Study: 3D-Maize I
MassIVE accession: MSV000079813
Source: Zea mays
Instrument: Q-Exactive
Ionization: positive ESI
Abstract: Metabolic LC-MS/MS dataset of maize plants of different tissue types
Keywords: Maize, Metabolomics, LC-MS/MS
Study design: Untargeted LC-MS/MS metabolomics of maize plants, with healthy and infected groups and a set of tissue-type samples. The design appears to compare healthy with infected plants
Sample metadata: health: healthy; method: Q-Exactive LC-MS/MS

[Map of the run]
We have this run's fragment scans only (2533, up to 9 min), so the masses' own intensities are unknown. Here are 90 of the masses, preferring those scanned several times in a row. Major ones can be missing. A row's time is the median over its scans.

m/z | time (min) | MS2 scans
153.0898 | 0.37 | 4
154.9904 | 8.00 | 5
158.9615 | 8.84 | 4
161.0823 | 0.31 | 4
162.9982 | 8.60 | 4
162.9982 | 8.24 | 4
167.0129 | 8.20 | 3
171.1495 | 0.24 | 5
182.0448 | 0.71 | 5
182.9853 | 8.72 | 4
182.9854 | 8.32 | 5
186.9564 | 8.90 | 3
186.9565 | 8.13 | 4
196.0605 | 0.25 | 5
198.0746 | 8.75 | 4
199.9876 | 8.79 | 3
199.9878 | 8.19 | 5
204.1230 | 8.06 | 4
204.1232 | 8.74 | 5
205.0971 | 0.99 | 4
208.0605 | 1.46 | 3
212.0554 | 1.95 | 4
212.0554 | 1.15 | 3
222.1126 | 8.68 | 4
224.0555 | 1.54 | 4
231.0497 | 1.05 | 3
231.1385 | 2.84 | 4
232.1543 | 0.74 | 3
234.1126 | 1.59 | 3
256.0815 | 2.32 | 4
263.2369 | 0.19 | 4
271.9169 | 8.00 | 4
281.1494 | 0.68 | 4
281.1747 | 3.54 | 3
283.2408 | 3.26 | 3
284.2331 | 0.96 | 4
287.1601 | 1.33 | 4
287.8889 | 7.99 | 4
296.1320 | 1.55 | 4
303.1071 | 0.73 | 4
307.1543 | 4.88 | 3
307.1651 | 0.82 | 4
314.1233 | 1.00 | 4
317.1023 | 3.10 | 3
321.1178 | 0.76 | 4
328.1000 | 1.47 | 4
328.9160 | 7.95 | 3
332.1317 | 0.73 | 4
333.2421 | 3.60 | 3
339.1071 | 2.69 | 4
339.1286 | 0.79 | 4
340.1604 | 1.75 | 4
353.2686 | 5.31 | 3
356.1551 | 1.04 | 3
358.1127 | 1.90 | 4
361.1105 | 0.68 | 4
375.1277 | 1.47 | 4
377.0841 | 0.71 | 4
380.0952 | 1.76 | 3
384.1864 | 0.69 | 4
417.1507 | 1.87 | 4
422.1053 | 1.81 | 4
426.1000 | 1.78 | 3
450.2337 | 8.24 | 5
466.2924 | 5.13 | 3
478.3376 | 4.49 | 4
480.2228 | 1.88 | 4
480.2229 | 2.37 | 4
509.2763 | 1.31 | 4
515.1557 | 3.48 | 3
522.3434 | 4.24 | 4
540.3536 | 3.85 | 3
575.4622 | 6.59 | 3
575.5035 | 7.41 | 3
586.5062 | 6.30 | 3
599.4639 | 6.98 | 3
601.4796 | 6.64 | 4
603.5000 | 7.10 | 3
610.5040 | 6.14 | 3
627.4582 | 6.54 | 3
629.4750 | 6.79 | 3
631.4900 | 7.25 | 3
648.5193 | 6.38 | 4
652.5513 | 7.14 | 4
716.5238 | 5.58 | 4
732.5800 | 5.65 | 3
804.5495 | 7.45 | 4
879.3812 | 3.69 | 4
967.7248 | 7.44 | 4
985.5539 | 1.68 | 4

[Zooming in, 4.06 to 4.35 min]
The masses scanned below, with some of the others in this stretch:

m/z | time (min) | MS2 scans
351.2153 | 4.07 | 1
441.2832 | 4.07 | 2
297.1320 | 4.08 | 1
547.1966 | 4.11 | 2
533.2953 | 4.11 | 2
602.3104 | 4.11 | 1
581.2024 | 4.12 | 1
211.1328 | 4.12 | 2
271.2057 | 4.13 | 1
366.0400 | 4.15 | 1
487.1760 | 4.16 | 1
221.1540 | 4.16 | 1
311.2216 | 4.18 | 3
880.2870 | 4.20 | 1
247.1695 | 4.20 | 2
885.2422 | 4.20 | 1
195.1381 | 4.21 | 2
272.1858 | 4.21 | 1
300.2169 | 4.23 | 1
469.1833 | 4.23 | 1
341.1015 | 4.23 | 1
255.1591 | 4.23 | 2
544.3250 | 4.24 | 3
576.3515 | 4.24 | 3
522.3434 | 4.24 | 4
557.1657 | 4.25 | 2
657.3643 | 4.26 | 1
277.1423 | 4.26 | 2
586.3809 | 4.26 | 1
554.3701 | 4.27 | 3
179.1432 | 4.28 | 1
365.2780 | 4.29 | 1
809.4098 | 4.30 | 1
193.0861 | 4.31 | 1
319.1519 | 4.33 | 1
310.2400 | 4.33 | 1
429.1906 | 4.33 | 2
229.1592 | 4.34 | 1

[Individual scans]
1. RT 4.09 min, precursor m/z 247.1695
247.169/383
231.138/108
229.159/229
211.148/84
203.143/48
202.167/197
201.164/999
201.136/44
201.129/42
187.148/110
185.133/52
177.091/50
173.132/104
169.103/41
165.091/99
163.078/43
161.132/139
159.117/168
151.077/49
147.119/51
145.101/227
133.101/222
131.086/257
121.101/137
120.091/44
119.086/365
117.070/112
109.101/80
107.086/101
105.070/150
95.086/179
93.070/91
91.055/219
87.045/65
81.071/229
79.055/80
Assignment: Composition C16H23O2+; not identified further.
Annotated peaks:
  79.055 = C6H7+
  81.071 = C6H9+
  87.045 = C4H7O2+
  91.055 = C7H7+
  93.070 = C7H9+
  95.086 = C7H11+
  105.070 = C8H9+
  107.086 = C8H11+
  109.101 = C8H13+
  117.070 = C9H9+
  119.086 = C9H11+
  121.101 = C9H13+
  131.086 = C10H11+
  133.101 = C10H13+
  145.101 = C11H13+
  159.117 = C12H15+
  161.132 = C12H17+
  165.091 = C10H13O2+
  173.132 = C13H17+
  177.091 = C11H13O2+
  185.133 = C14H17+
  187.148 = C14H19+
  201.129 = C14H17O+
  201.164 = C15H21+
  203.143 = C14H19O+
  211.148 = C16H19+
  229.159 = C16H21O+
  231.138 = C15H19O2+
  247.169 = C16H23O2+ (precursor)

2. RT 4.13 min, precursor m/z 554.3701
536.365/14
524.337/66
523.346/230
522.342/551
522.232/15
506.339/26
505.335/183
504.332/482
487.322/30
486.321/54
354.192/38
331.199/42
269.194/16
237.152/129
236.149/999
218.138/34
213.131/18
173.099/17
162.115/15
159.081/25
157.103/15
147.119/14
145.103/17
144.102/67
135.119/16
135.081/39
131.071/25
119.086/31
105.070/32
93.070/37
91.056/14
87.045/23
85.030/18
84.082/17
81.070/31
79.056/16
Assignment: Formula candidates: C30H52NO8+, score 0.21. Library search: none.

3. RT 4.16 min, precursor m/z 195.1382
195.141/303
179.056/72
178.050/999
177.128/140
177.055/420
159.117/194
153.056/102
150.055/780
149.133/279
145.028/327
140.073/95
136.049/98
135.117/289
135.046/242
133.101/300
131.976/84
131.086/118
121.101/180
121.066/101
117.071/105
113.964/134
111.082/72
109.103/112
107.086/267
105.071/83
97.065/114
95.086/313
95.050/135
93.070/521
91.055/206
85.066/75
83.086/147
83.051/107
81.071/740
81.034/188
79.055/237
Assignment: Composition C12H19O2+; not identified further.
Annotated peaks:
  79.055 = C6H7+
  81.034 = C5H5O+
  81.071 = C6H9+
  83.086 = C6H11+
  91.055 = C7H7+
  93.070 = C7H9+
  95.050 = C6H7O+
  95.086 = C7H11+
  97.065 = C6H9O+
  107.086 = C8H11+
  121.101 = C9H13+
  131.086 = C10H11+
  133.101 = C10H13+
  135.117 = C10H15+
  149.133 = C11H17+
  159.117 = C12H15+
  177.128 = C12H17O+

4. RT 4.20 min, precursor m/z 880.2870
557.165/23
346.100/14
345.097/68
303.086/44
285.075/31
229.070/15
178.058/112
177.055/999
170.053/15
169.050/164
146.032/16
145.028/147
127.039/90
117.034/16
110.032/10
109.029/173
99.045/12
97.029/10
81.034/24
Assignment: Tentatively COc1cc(C=CC(=O)OCC2OC(COC(C)=O)(OC3OC(COC(C)=O)C(O)C(OC(C)=O)C3OC(C)=O)C(OC(=O)C=Cc3ccc(O)c(OC)c3)C2O)ccc1O or a related isomer (C40H46O21, [M+NH4]+). Likely class: Carboxylic acids and derivatives.
Annotated peaks:
  109.029 = C6H5O2+
  127.039 = C6H7O3+
  145.028 = C9H5O2+
  169.050 = C8H9O4+
  177.055 = C10H9O3+
  303.086 = C16H15O6+
  345.097 = C18H17O7+

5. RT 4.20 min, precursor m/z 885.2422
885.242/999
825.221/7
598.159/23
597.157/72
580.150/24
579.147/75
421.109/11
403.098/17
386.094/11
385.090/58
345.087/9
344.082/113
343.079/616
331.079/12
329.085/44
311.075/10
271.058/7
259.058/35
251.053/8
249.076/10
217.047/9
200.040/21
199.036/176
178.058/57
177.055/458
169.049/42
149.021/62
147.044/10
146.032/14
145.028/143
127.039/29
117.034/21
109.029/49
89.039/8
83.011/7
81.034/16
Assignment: Appears at about the same time as scan 4, and together they fit one molecule, C40H46O21, as [M+NH4]+ there and [M+Na]+ here. Tentatively COc1cc(C=CC(=O)OCC2OC(COC(C)=O)(OC3OC(COC(C)=O)C(O)C(OC(C)=O)C3OC(C)=O)C(OC(=O)C=Cc3ccc(O)c(OC)c3)C2O)ccc1O or a related isomer (C40H46O21, [M+Na]+). Likely class: Carboxylic acids and derivatives.
Annotated peaks:
  109.029 = C6H5O2+
  127.039 = C6H7O3+
  145.028 = C9H5O2+
  149.021 = C6H6NaO3+
  169.049 = C8H9O4+
  177.055 = C10H9O3+
  199.036 = C10H8NaO3+
  259.058 = C12H12NaO5+
  329.085 = C12H18NaO9+
  343.079 = C16H16NaO7+
  385.090 = C18H18NaO8+
  579.147 = C28H28NaO12+
  597.157 = C28H30NaO13+
  885.242 = C40H46NaO21+ (precursor)

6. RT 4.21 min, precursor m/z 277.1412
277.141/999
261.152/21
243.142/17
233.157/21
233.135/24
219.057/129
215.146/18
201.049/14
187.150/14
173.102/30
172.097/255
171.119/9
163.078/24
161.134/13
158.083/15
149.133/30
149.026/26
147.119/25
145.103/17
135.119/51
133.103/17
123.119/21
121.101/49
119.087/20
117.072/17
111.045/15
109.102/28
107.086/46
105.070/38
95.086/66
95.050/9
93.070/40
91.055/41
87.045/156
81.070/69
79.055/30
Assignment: Best ion formula, uncertain: C14H22NaO4+. This ion alone may not settle the call.
Annotated peaks:
  79.055 = C6H7+
  81.070 = C6H9+
  87.045 = C4H7O2+
  91.055 = C7H7+
  93.070 = C7H9+
  95.086 = C7H11+
  105.070 = C8H9+
  107.086 = C8H11+
  109.102 = C8H13+
  121.101 = C9H13+
  149.133 = C11H17+
  277.141 = C14H22NaO4+ (precursor)

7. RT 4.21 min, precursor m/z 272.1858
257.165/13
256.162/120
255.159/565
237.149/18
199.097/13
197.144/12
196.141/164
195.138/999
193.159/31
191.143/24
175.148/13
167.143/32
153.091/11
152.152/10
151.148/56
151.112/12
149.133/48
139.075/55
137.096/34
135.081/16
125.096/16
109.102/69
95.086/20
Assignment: Composition C14H26NO4+; not identified further.
Annotated peaks:
  109.102 = C8H13+
  139.075 = C8H11O2+
  149.133 = C11H17+
  151.148 = C11H19+
  195.138 = C12H19O2+
  255.159 = C14H23O4+

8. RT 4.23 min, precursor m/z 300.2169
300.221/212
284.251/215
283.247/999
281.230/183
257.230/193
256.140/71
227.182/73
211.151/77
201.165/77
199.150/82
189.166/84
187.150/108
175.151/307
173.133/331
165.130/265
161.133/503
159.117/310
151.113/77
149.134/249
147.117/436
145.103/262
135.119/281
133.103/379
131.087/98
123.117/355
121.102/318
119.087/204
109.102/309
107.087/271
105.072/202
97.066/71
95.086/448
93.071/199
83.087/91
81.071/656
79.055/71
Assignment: Best ion formula, uncertain: C16H30NO4+.

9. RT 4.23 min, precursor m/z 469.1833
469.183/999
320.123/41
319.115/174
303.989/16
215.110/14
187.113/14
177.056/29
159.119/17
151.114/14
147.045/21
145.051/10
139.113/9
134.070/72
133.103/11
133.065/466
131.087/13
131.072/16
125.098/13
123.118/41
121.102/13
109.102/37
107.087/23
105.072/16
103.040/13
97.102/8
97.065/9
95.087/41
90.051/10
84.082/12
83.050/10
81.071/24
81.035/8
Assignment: Best ion formula, uncertain: C24H30NaO8+. This scan alone may not settle the call.
Annotated peaks:
  109.102 = C8H13+
  133.065 = C9H9O+
  147.045 = C9H7O2+
  319.115 = C15H20NaO6+
  469.183 = C24H30NaO8+ (precursor)

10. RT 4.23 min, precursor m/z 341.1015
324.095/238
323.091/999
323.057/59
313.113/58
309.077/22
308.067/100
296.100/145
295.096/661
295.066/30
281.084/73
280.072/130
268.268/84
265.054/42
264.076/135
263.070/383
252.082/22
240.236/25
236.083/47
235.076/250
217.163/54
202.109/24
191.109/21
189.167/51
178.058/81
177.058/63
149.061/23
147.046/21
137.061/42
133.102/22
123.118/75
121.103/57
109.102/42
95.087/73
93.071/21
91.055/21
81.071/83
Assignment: Neutral losses: H2O to 323.091, CH2O2 to 295.096. No formula scored well. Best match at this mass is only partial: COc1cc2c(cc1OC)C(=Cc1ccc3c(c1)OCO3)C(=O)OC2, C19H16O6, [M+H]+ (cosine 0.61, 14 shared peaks).

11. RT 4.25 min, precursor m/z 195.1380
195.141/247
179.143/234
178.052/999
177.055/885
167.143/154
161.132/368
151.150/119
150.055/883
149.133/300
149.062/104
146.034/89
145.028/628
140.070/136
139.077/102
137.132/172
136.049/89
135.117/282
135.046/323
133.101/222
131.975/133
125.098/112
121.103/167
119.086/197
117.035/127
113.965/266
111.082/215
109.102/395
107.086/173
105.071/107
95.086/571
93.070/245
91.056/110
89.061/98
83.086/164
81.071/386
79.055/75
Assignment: Ion C12H19O2+, likely [M+H]+ of C12H18O2; structure open.

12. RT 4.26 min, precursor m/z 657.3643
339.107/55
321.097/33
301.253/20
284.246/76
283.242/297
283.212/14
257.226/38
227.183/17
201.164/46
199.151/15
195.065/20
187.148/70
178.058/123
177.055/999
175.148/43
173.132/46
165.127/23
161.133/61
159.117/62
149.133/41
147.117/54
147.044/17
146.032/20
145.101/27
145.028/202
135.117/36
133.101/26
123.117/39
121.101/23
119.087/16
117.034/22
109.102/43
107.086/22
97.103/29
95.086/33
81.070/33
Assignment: Fragments with one fitting formula: 161.133 C12H17+, 159.117 C12H15+, 147.117 C11H15+. No formula scored well. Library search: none.

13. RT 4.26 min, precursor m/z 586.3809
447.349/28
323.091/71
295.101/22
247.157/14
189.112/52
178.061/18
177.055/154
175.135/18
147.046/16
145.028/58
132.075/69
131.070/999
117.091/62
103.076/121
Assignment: Ion C27H56NO12+, likely [M+NH4]+ of C27H52O12; structure open. Likely class: Carboxylic acids and derivatives.
Annotated peaks:
  103.076 = C5H11O2+
  117.091 = C6H13O2+
  131.070 = C6H11O3+
  145.028 = C9H5O2+
  177.055 = C10H9O3+
  189.112 = C9H17O4+

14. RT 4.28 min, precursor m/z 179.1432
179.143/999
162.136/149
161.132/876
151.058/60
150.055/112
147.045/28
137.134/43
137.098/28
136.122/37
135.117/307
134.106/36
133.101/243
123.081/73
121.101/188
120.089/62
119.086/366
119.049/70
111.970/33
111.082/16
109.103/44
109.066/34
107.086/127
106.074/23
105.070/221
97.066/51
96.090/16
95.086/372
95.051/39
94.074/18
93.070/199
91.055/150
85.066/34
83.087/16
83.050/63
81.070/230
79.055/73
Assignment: Composition C12H19O+; not identified further.
Annotated peaks:
  79.055 = C6H7+
  81.070 = C6H9+
  83.050 = C5H7O+
  91.055 = C7H7+
  93.070 = C7H9+
  95.086 = C7H11+
  105.070 = C8H9+
  107.086 = C8H11+
  119.086 = C9H11+
  121.101 = C9H13+
  123.081 = C8H11O+
  133.101 = C10H13+
  135.117 = C10H15+
  161.132 = C12H17+
  179.143 = C12H19O+ (precursor)

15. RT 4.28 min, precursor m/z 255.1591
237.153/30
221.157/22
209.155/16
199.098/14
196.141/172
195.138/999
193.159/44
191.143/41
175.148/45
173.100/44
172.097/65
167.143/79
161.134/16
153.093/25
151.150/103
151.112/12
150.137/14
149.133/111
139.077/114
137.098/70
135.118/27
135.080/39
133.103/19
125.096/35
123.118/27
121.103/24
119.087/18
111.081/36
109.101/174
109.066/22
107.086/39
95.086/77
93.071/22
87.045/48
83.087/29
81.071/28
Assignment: Ion C14H23O4+, likely [M+H]+ of C14H22O4; structure open.
Annotated peaks:
  87.045 = C4H7O2+
  95.086 = C7H11+
  109.101 = C8H13+
  149.133 = C11H17+
  167.143 = C11H19O+
  175.148 = C13H19+
  191.143 = C13H19O+
  193.159 = C13H21O+
  195.138 = C12H19O2+

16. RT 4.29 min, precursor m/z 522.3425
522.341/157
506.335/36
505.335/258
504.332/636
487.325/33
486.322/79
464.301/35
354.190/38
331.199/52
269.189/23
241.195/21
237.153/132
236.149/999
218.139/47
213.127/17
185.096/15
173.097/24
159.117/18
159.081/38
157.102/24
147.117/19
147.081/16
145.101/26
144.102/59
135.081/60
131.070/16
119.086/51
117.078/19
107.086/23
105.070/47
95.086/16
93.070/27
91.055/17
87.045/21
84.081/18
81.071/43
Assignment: Best ion formula, uncertain: C29H48NO7+. This ion alone may not settle the call.
Annotated peaks:
  81.071 = C6H9+
  105.070 = C8H9+
  119.086 = C9H11+
  135.081 = C9H11O+
  144.102 = C7H14NO2+
  218.139 = C10H20NO4+
  236.149 = C10H22NO5+
  486.322 = C29H44NO5+
  504.332 = C29H46NO6+
  522.341 = C29H48NO7+ (precursor)

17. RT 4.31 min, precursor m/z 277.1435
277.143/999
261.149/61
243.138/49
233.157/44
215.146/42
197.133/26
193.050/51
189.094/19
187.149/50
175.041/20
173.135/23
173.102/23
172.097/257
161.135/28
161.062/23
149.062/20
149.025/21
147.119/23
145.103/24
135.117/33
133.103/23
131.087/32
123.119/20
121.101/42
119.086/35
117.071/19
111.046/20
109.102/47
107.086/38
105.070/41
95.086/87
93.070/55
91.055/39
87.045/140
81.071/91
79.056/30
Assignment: Best ion formula, uncertain: C16H21O4+. The call may need more than this one scan.
Annotated peaks:
  81.071 = C6H9+
  87.045 = C4H7O2+
  91.055 = C7H7+
  93.070 = C7H9+
  95.086 = C7H11+
  105.070 = C8H9+
  107.086 = C8H11+
  109.102 = C8H13+
  119.086 = C9H11+
  121.101 = C9H13+
  135.117 = C10H15+
  187.149 = C14H19+
  193.050 = C10H9O4+
  197.133 = C15H17+
  277.143 = C16H21O4+ (precursor)

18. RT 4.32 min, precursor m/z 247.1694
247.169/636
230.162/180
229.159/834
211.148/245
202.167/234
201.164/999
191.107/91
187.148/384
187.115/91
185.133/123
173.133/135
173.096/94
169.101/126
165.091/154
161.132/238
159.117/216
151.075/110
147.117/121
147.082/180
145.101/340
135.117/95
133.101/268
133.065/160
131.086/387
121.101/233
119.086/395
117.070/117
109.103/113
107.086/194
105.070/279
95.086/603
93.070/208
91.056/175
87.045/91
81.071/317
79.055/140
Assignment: Composition C16H23O2+; not identified further.
Annotated peaks:
  79.055 = C6H7+
  81.071 = C6H9+
  87.045 = C4H7O2+
  93.070 = C7H9+
  95.086 = C7H11+
  105.070 = C8H9+
  107.086 = C8H11+
  117.070 = C9H9+
  119.086 = C9H11+
  121.101 = C9H13+
  131.086 = C10H11+
  133.065 = C9H9O+
  133.101 = C10H13+
  135.117 = C10H15+
  145.101 = C11H13+
  147.117 = C11H15+
  151.075 = C9H11O2+
  159.117 = C12H15+
  161.132 = C12H17+
  165.091 = C10H13O2+
  169.101 = C13H13+
  173.096 = C12H13O+
  173.133 = C13H17+
  185.133 = C14H17+
  187.148 = C14H19+
  191.107 = C12H15O2+
  201.164 = C15H21+
  211.148 = C16H19+
  229.159 = C16H21O+
  247.169 = C16H23O2+ (precursor)

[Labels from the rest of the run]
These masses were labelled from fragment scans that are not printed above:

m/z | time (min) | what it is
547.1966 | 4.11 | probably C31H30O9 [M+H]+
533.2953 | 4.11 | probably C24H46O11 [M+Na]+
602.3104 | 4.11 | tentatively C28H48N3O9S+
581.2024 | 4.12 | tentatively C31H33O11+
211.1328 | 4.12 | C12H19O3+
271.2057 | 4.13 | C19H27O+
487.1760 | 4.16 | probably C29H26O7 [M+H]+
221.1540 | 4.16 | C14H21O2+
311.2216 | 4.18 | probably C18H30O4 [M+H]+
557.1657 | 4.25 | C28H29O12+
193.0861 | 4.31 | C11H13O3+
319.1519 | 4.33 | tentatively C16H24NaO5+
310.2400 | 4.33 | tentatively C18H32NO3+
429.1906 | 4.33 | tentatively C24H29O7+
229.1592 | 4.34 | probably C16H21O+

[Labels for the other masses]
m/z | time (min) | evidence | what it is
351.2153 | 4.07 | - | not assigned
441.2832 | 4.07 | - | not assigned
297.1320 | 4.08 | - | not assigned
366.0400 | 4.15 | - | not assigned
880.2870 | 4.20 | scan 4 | tentatively COc1cc(C=CC(=O)OCC2OC(COC(C)=O)(OC3OC(COC(C)=O)C(O)C(OC(C)=O)C3OC(C)=O)C(OC(=O)C=Cc3ccc(O)c(OC)c3)C2O)ccc1O or an isomer, C40H46O21 [M+NH4]+
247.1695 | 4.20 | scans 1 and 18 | C16H23O2+
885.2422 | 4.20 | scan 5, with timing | probably [M+Na]+ of the molecule that gives 880.2870 (C40H46O21)
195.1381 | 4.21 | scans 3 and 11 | probably C12H18O2 [M+H]+
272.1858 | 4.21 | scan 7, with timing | probably [M+NH4]+ of the molecule that gives 255.1591 (C14H22O4)
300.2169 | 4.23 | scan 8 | tentatively C16H30NO4+
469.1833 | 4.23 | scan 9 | tentatively C24H30NaO8+
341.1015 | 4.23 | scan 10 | not assigned
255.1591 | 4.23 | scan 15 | probably C14H22O4 [M+H]+
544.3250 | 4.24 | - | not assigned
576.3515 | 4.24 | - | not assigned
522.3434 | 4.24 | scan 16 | tentatively C29H48NO7+
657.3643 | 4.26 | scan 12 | not assigned
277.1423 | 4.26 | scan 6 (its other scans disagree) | tentatively C14H22NaO4+
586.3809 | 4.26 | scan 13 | probably C27H52O12 [M+NH4]+
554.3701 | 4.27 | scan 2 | not assigned
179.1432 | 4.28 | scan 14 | C12H19O+
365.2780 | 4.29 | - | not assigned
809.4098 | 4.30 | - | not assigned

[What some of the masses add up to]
- At 4.20 min, 2 masses probably come from one molecule, tentatively COc1cc(C=CC(=O)OCC2OC(COC(C)=O)(OC3OC(COC(C)=O)C(O)C(OC(C)=O)C3OC(C)=O)C(OC(=O)C=Cc3ccc(O)c(OC)c3)C2O)ccc1O or an isomer (C40H46O21): 880.2870 [M+NH4]+ and 885.2422 [M+Na]+.
- At 4.23 min, 2 masses probably come from one molecule, C14H22O4: 255.1591 [M+H]+ and 272.1858 [M+NH4]+.